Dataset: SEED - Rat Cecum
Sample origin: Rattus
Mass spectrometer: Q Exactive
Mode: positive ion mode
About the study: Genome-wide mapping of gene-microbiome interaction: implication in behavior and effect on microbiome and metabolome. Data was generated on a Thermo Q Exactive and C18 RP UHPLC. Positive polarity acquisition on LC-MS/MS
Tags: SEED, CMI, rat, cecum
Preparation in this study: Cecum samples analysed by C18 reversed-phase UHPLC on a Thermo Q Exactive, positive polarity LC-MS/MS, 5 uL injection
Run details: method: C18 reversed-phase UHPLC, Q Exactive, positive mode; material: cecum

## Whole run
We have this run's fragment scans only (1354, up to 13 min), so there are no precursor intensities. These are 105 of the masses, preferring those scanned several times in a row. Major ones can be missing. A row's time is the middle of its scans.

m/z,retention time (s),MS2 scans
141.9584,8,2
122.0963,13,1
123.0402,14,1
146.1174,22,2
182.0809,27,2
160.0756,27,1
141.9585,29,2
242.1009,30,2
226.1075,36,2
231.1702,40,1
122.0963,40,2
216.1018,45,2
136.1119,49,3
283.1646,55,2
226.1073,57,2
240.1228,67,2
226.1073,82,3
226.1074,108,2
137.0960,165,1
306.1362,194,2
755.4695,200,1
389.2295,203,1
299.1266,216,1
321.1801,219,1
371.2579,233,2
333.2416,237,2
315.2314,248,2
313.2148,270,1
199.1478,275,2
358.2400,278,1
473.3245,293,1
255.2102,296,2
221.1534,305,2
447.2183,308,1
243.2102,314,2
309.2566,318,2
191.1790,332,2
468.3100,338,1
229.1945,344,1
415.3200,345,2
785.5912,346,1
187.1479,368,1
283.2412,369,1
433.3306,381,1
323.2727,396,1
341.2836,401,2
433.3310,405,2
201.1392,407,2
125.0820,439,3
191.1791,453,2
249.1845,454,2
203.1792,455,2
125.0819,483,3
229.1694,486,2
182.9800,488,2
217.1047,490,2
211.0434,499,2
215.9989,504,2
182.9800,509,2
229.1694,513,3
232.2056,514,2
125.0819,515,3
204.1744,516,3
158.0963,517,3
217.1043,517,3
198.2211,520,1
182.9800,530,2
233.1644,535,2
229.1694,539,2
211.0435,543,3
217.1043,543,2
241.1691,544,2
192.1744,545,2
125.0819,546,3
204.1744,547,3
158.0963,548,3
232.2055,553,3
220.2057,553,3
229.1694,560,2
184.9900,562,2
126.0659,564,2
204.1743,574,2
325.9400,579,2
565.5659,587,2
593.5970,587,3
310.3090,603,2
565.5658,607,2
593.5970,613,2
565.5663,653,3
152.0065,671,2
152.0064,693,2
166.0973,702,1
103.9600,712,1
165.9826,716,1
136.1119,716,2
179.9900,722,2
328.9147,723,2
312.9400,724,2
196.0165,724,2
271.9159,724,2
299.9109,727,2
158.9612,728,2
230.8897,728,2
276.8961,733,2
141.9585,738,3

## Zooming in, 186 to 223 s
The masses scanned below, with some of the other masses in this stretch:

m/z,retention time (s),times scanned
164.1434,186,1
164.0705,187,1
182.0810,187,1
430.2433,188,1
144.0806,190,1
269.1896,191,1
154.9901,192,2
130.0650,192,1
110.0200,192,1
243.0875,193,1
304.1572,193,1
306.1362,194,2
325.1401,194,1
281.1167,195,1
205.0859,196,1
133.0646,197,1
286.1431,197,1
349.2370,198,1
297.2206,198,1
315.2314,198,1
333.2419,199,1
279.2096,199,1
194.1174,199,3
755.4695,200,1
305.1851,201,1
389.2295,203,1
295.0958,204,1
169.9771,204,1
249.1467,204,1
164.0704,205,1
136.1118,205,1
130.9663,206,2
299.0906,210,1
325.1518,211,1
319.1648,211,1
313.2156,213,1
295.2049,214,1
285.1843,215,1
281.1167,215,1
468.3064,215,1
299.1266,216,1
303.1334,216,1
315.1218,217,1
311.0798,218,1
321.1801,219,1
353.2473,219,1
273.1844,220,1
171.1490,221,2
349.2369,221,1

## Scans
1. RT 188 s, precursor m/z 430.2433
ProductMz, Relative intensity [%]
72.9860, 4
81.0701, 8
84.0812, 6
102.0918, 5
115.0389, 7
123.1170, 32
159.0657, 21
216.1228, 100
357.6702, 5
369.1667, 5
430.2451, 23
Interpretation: [M+H]+ of C21H35NO8, probably COC(=O)CCC(=O)OCCN1C(C)(C)CC(OC(=O)CCC(=O)OC)CC1(C)C. Confidence 0.76.
Chance of each structure for C21H35NO8 [M+H]+: COC(=O)CCC(=O)OCCN1C(C)(C)CC(OC(=O)CCC(=O)OC)CC1(C)C 0.76 | none of these 0.24
Fragment ions: m/z 81.0701 C6H9+ | m/z 84.0812 C5H10N+ tetrahydropyridinium (piperidine type) | m/z 102.0918 C5H12NO+ | m/z 115.0389 C5H7O3+ (piece *C(=O)CCC(=O)OC) | m/z 123.1170 C9H15+ | m/z 159.0657 C7H11O4+ (piece *CCOC(=O)CCC(=O)OC) | m/z 216.1228 C10H18NO4+ | m/z 430.2451 C21H36NO8+ precursor

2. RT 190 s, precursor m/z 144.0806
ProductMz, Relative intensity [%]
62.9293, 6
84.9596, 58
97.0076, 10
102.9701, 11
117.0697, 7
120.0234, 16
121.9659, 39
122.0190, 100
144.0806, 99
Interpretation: Composition C10H10N+; not identified further. This ion alone may not settle the call. Some main peaks are unassigned, so the spectrum may be mixed.

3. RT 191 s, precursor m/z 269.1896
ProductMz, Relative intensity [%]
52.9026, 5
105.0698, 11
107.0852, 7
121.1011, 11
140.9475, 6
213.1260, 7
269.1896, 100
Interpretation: Ion formula probably C19H25O+. Confidence 0.79.
Chance of each structure for C19H24O [M+H]+: 1-(2,3-dimethylphenyl)-4,8-dimethylnona-2,4,6-trien-1-one, CC(C=CC(=O)c1cccc(C)c1C)=CC=CC(C)C 0.16 | CCC12CCC(C(=Cc3cccc(C)c3)C1=O)C2(C)C 0.05 | none of these 0.79
Fragment ions: m/z 105.0698 C8H9+ | m/z 107.0852 C8H11+ | m/z 121.1011 C9H13+ | m/z 269.1896 C19H25O+ precursor

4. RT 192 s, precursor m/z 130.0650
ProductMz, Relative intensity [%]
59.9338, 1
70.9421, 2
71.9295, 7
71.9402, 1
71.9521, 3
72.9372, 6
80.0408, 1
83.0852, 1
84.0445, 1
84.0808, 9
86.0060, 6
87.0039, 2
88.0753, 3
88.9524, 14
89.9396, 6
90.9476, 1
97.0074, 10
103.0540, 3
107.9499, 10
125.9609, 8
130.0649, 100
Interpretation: Composition C9H8N+; not identified further. May be an in-source fragment.

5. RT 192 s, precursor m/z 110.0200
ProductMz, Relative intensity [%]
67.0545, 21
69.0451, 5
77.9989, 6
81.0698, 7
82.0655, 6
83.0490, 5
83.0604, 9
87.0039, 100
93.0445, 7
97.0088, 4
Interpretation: Likely inorganic or metal-containing ion. This scan alone may not settle the call. Confidence 0.90.

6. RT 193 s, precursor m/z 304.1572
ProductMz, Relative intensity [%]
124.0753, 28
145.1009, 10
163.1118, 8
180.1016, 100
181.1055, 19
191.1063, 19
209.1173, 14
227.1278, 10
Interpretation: Composition C14H26NO4S+; not identified further. This scan alone may not settle the call. Confidence 0.92.
Fragment ions: m/z 145.1009 C11H13+ | m/z 163.1118 C11H15O+ | m/z 180.1016 C10H14NO2+ | m/z 191.1063 C12H15O2+ | m/z 209.1173 C12H17O3+ | m/z 227.1278 C12H19O4+ (loss of C2H7NS)

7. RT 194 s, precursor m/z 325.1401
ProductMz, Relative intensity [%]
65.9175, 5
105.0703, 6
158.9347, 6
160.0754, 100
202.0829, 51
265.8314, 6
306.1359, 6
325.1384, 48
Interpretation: By mass alone: 105.0703 C8H9+. Tentative formulas, best first: C15H21N2O6+ 0.10. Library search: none.

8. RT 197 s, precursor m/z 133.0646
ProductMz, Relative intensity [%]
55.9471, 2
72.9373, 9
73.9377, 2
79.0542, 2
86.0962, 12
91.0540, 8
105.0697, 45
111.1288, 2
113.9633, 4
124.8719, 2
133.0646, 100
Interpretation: Precursor loses CO to 105.0697, C2H2O to 91.0540. By mass alone: 105.0697 C8H9+, 91.0540 C7H7+, 86.0962 C5H12N+. Often a marker: 91.0540 (benzyl or tropylium), 86.0962 (leucine or isoleucine immonium); isomers are possible. Formula: undetermined. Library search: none.

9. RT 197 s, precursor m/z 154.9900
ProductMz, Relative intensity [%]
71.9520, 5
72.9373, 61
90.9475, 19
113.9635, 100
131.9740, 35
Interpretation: Likely inorganic or metal-containing ion. Confidence 0.80.

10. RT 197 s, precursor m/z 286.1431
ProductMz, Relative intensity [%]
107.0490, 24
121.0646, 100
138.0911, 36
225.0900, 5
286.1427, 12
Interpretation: [M+H]+ of C17H19NO3, probably 3-(4-hydroxyphenyl)-N-[2-(4-hydroxyphenyl)ethyl]propanamide, O=C(CCc1ccc(O)cc1)NCCc1ccc(O)cc1. Confidence 0.72.
Chance of each structure for C17H19NO3 [M+H]+: 3-(4-hydroxyphenyl)-N-[2-(4-hydroxyphenyl)ethyl]propanamide, O=C(CCc1ccc(O)cc1)NCCc1ccc(O)cc1 0.72 | none of these 0.28
Fragment ions: m/z 107.0490 C7H7O+ hydroxybenzyl | m/z 121.0646 C8H9O+ (piece *CCc1ccc(O)cc1) | m/z 138.0911 C8H12NO+ (piece *NCCc1ccc(O)cc1) | m/z 225.0900 C15H13O2+ (loss of C2H7NO) | m/z 286.1427 C17H20NO3+ precursor

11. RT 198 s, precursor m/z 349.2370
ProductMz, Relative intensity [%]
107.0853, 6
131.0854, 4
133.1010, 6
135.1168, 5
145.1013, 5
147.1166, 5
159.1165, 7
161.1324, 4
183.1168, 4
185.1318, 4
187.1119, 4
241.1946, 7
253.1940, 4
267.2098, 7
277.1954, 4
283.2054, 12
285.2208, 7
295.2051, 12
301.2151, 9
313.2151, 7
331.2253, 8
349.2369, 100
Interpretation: [M+H]+ of C21H32O4; best candidate, uncertain: Alfadolone, CC12CC(=O)C3C(CCC4CC(O)CCC43C)C1CCC2C(=O)CO. Confidence 0.61. Class: Steroids and steroid derivatives.
Chance of each structure for C21H32O4 [M+H]+: Alfadolone, CC12CC(=O)C3C(CCC4CC(O)CCC43C)C1CCC2C(=O)CO 0.61 | CC(=O)C1(O)CCC2C3CCC4CC(O)CCC4(C)C3C(=O)CC21C 0.07 | CC12CCCCC1CCC1C2C2CC3(C(O)O2)C(C(=O)CO)CCC13 0.05 | CC12CCC(O)CC1CCC1C2C(=O)CC2(C)C1CCC(=O)C2(C)O 0.04 | none of these 0.23
Fragment ions: m/z 107.0853 C8H11+ | m/z 131.0854 C10H11+ | m/z 133.1010 C10H13+ | m/z 135.1168 C10H15+ | m/z 145.1013 C11H13+ | m/z 147.1166 C11H15+ | m/z 159.1165 C12H15+ | m/z 161.1324 C12H17+ | m/z 183.1168 C14H15+ | m/z 185.1318 C14H17+ | m/z 187.1119 C13H15O+ | m/z 241.1946 C18H25+ | m/z 253.1940 C19H25+ | m/z 267.2098 C20H27+ | m/z 277.1954 C21H25+ | m/z 283.2054 C20H27O+ | m/z 285.2208 C20H29O+ (loss of CH2O2 + H2O) | m/z 295.2051 C21H27O+ (loss of 3 H2O) | m/z 301.2151 C20H29O2+ (loss of CH4O2) | m/z 313.2151 C21H29O2+ (loss of 2 H2O) | m/z 331.2253 C21H31O3+ (loss of H2O) | m/z 349.2369 C21H33O4+ precursor

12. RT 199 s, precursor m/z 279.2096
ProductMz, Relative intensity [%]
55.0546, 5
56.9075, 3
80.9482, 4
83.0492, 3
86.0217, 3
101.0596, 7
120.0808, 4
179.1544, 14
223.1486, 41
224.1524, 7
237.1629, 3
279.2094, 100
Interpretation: By mass alone: 55.0546 C4H7+. Formula: undetermined. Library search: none.

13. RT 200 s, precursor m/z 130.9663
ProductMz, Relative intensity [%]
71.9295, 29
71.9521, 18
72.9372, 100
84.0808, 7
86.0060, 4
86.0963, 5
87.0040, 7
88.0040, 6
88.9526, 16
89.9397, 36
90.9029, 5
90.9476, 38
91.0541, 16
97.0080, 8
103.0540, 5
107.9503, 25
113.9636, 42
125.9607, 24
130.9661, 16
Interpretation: Likely inorganic or metal-containing ion. Confidence 0.80.

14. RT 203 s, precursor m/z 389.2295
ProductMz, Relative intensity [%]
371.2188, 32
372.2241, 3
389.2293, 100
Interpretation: [M+Na]+ of C21H34O5; best candidate, uncertain: Arbaprostil, CCCCCC(C)(O)C=CC1C(O)CC(=O)C1CC=CCCCC(=O)O. Confidence 0.65. Class: Fatty Acyls.
Chance of each structure for C21H34O5 [M+Na]+: Arbaprostil, CCCCCC(C)(O)C=CC1C(O)CC(=O)C1CC=CCCCC(=O)O 0.65 | Prostaglandin E2 methyl ester, CCCCCC(O)C=CC1C(O)CC(=O)C1CC=CCCCC(=O)OC 0.04 | CCCCCC(O)C=CC1C(CCCCCCC(=O)O)=C(C=O)CC1O 0.03 | none of these 0.28
Fragment ions: m/z 371.2188 C21H32NaO4+ (loss of H2O) | m/z 389.2293 C21H34NaO5+ precursor

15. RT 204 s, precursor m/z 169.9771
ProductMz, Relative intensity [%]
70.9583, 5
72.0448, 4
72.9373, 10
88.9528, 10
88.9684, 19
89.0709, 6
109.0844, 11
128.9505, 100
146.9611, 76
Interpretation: Likely inorganic or metal-containing ion. Confidence 0.80.

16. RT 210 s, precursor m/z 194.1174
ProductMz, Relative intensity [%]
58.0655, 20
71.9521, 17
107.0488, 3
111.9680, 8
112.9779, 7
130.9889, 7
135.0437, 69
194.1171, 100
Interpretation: Likely formula C11H16NO2 ([M]+, ion C11H16NO2+). Confidence 0.81.
Chance of each structure for C11H16NO2 [M]+: (4-carboxyphenyl)methyl-trimethylazanium, C[N+](C)(C)Cc1ccc(C(=O)O)cc1 0.48 | (3-carboxyphenyl)methyl-trimethylazanium, C[N+](C)(C)Cc1cccc(C(=O)O)c1 0.03 | none of these 0.49
Fragment ions: m/z 58.0655 C3H8N+ | m/z 107.0488 C7H7O+ (loss of C4H9NO) | m/z 135.0437 C8H7O2+ (loss of C3H9N) | m/z 194.1171 C11H16NO2+ precursor

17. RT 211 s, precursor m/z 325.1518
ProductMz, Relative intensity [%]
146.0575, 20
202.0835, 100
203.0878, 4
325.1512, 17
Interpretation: Likely formula C17H22N2O3 ([M+Na]+, ion C17H22N2NaO3+). Confidence 0.73.
Fragment ions: m/z 146.0575 C7H9NNaO+ | m/z 202.0835 C10H13NNaO2+ | m/z 325.1512 C17H22N2NaO3+ precursor

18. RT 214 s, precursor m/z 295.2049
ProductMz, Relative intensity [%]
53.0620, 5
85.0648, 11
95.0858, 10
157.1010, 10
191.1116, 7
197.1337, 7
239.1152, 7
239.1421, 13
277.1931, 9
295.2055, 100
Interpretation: Ion formula probably C21H27O+. Confidence 0.70.
Chance of each structure for C21H26O [M+H]+: CC(=O)C1CCC2C3CCc4cc(C)ccc4C3=CCC12C 0.38 | CC(=O)C1CCC2c3cc4c(c(C)c3CCC12C)C=CCC4 0.05 | none of these 0.57
Fragment ions: m/z 85.0648 C5H9O+ | m/z 95.0858 C7H11+ | m/z 157.1010 C12H13+ | m/z 239.1421 C17H19O+ (loss of C4H8) | m/z 295.2055 C21H27O+ precursor

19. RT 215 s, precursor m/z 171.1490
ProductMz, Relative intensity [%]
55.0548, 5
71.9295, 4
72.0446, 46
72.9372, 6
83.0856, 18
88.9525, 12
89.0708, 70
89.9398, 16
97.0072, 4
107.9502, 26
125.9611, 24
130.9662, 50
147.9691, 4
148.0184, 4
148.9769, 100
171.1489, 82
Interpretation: Ion formula probably C9H19N2O+.

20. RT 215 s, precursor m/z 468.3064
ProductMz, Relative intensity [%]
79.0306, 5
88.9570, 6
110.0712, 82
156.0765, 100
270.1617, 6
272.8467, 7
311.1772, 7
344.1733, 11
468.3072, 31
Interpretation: Ion formula probably C24H42N3O6+. Confidence 0.65.
Fragment ions: m/z 110.0712 C5H8N3+ | m/z 156.0765 C6H10N3O2+ | m/z 468.3072 C24H42N3O6+ precursor

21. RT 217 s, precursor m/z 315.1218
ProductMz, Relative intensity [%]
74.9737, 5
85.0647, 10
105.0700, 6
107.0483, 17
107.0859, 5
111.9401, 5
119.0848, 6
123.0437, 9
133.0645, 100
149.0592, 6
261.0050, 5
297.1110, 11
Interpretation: Likely formula C18H18O5 ([M+H]+, ion C18H19O5+). Confidence 0.94.
Chance of each structure for C18H18O5 [M+H]+: 5-Hydroxyenterolactone, O=C1OCC(Cc2cccc(O)c2)C1Cc1cc(O)cc(O)c1 0.26 | 4'-Hydroxyenterolactone, O=C1OCC(Cc2ccc(O)c(O)c2)C1Cc1cccc(O)c1 0.10 | 4-Hydroxyenterolactone, O=C1OCC(Cc2cccc(O)c2)C1Cc1ccc(O)c(O)c1 0.08 | 6'-Hydroxyenterolactone, O=C1OCC(Cc2cc(O)ccc2O)C1Cc1cccc(O)c1 0.04 | 6-Hydroxyenterolactone, O=C1OCC(Cc2cccc(O)c2)C1Cc1cc(O)ccc1O 0.04 | none of these 0.48
Fragment ions: m/z 85.0647 C5H9O+ | m/z 105.0700 C8H9+ | m/z 107.0483 C7H7O+ | m/z 107.0859 C8H11+ | m/z 119.0848 C9H11+ | m/z 123.0437 C7H7O2+ | m/z 133.0645 C9H9O+ | m/z 149.0592 C9H9O2+ | m/z 297.1110 C18H17O4+ (loss of H2O)

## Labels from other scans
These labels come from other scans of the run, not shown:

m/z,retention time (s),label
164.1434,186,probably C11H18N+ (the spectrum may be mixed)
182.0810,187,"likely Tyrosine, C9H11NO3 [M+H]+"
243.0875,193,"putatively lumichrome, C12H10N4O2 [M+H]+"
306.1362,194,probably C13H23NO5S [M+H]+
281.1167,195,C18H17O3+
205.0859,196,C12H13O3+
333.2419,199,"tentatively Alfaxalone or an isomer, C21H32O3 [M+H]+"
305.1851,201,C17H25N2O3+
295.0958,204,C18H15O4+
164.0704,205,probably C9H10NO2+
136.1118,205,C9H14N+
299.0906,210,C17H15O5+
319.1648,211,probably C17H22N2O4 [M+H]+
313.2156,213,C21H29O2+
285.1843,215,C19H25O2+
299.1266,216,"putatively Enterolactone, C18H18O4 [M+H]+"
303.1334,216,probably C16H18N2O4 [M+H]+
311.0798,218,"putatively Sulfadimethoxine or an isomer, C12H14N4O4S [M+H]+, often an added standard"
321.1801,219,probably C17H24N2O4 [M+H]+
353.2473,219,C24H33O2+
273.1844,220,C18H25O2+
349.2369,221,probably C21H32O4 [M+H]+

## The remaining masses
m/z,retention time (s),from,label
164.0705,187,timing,probably [M+H-H2O]+ of the molecule that gives 182.0810 (likely Tyrosine)
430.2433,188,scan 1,"likely COC(=O)CCC(=O)OCCN1C(C)(C)CC(OC(=O)CCC(=O)OC)CC1(C)C, C21H35NO8 [M+H]+, usually a lab contaminant"
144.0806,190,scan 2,probably C10H10N+ (the spectrum may be mixed)
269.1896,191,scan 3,tentatively C19H25O+
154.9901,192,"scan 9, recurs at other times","probably an inorganic or metal-containing ion (perhaps background, or a peak's tail)"
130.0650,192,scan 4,probably C9H8N+
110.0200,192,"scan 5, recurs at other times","probably an inorganic or metal-containing ion (perhaps background, or a peak's tail)"
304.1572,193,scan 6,probably C14H26NO4S+
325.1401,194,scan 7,no label
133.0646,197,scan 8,no label
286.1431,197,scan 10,"likely 3-(4-hydroxyphenyl)-N-[2-(4-hydroxyphenyl)ethyl]propanamide, C17H19NO3 [M+H]+"
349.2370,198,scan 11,"tentatively Alfadolone, C21H32O4 [M+H]+"
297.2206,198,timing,probably [M+H-2H2O]+ of the molecule that gives 333.2419 (tentatively Alfaxalone or an isomer)
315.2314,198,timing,probably [M+H-H2O]+ of the molecule that gives 333.2419 (tentatively Alfaxalone or an isomer)
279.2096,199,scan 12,no label
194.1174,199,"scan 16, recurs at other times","probably C11H16NO2 [M]+ (perhaps background, or a peak's tail)"
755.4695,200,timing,probably [2M+Na]+ of the molecule that gives 389.2295 (tentatively Arbaprostil)
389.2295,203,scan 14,"tentatively Arbaprostil, C21H34O5 [M+Na]+"
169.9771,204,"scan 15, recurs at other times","probably an inorganic or metal-containing ion (perhaps background, or a peak's tail)"
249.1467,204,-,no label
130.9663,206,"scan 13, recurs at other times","probably an inorganic or metal-containing ion (perhaps background, or a peak's tail)"
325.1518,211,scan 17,probably C17H22N2O3 [M+Na]+
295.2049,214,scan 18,tentatively C21H27O+
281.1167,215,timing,probably [M+H-H2O]+ of the molecule that gives 299.1266 (putatively Enterolactone)
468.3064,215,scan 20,tentatively C24H42N3O6+
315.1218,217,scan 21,probably C18H18O5 [M+H]+
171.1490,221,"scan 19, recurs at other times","tentatively C9H19N2O+ (perhaps background, or a peak's tail)"

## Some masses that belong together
- At 187 s, 2 masses probably come from one molecule, likely Tyrosine (C9H11NO3): 182.0810 [M+H]+ and 164.0705 [M+H-H2O]+.
- At 199 s, 3 masses probably come from one molecule, tentatively Alfaxalone or an isomer (C21H32O3): 333.2419 [M+H]+, 315.2314 [M+H-H2O]+ and 297.2206 [M+H-2H2O]+.
- At 203 s, 2 masses probably come from one molecule, tentatively Arbaprostil (C21H34O5): 389.2295 [M+Na]+ and 755.4695 [2M+Na]+.
- At 216 s, 2 masses probably come from one molecule, putatively Enterolactone (C18H18O4): 299.1266 [M+H]+ and 281.1167 [M+H-H2O]+.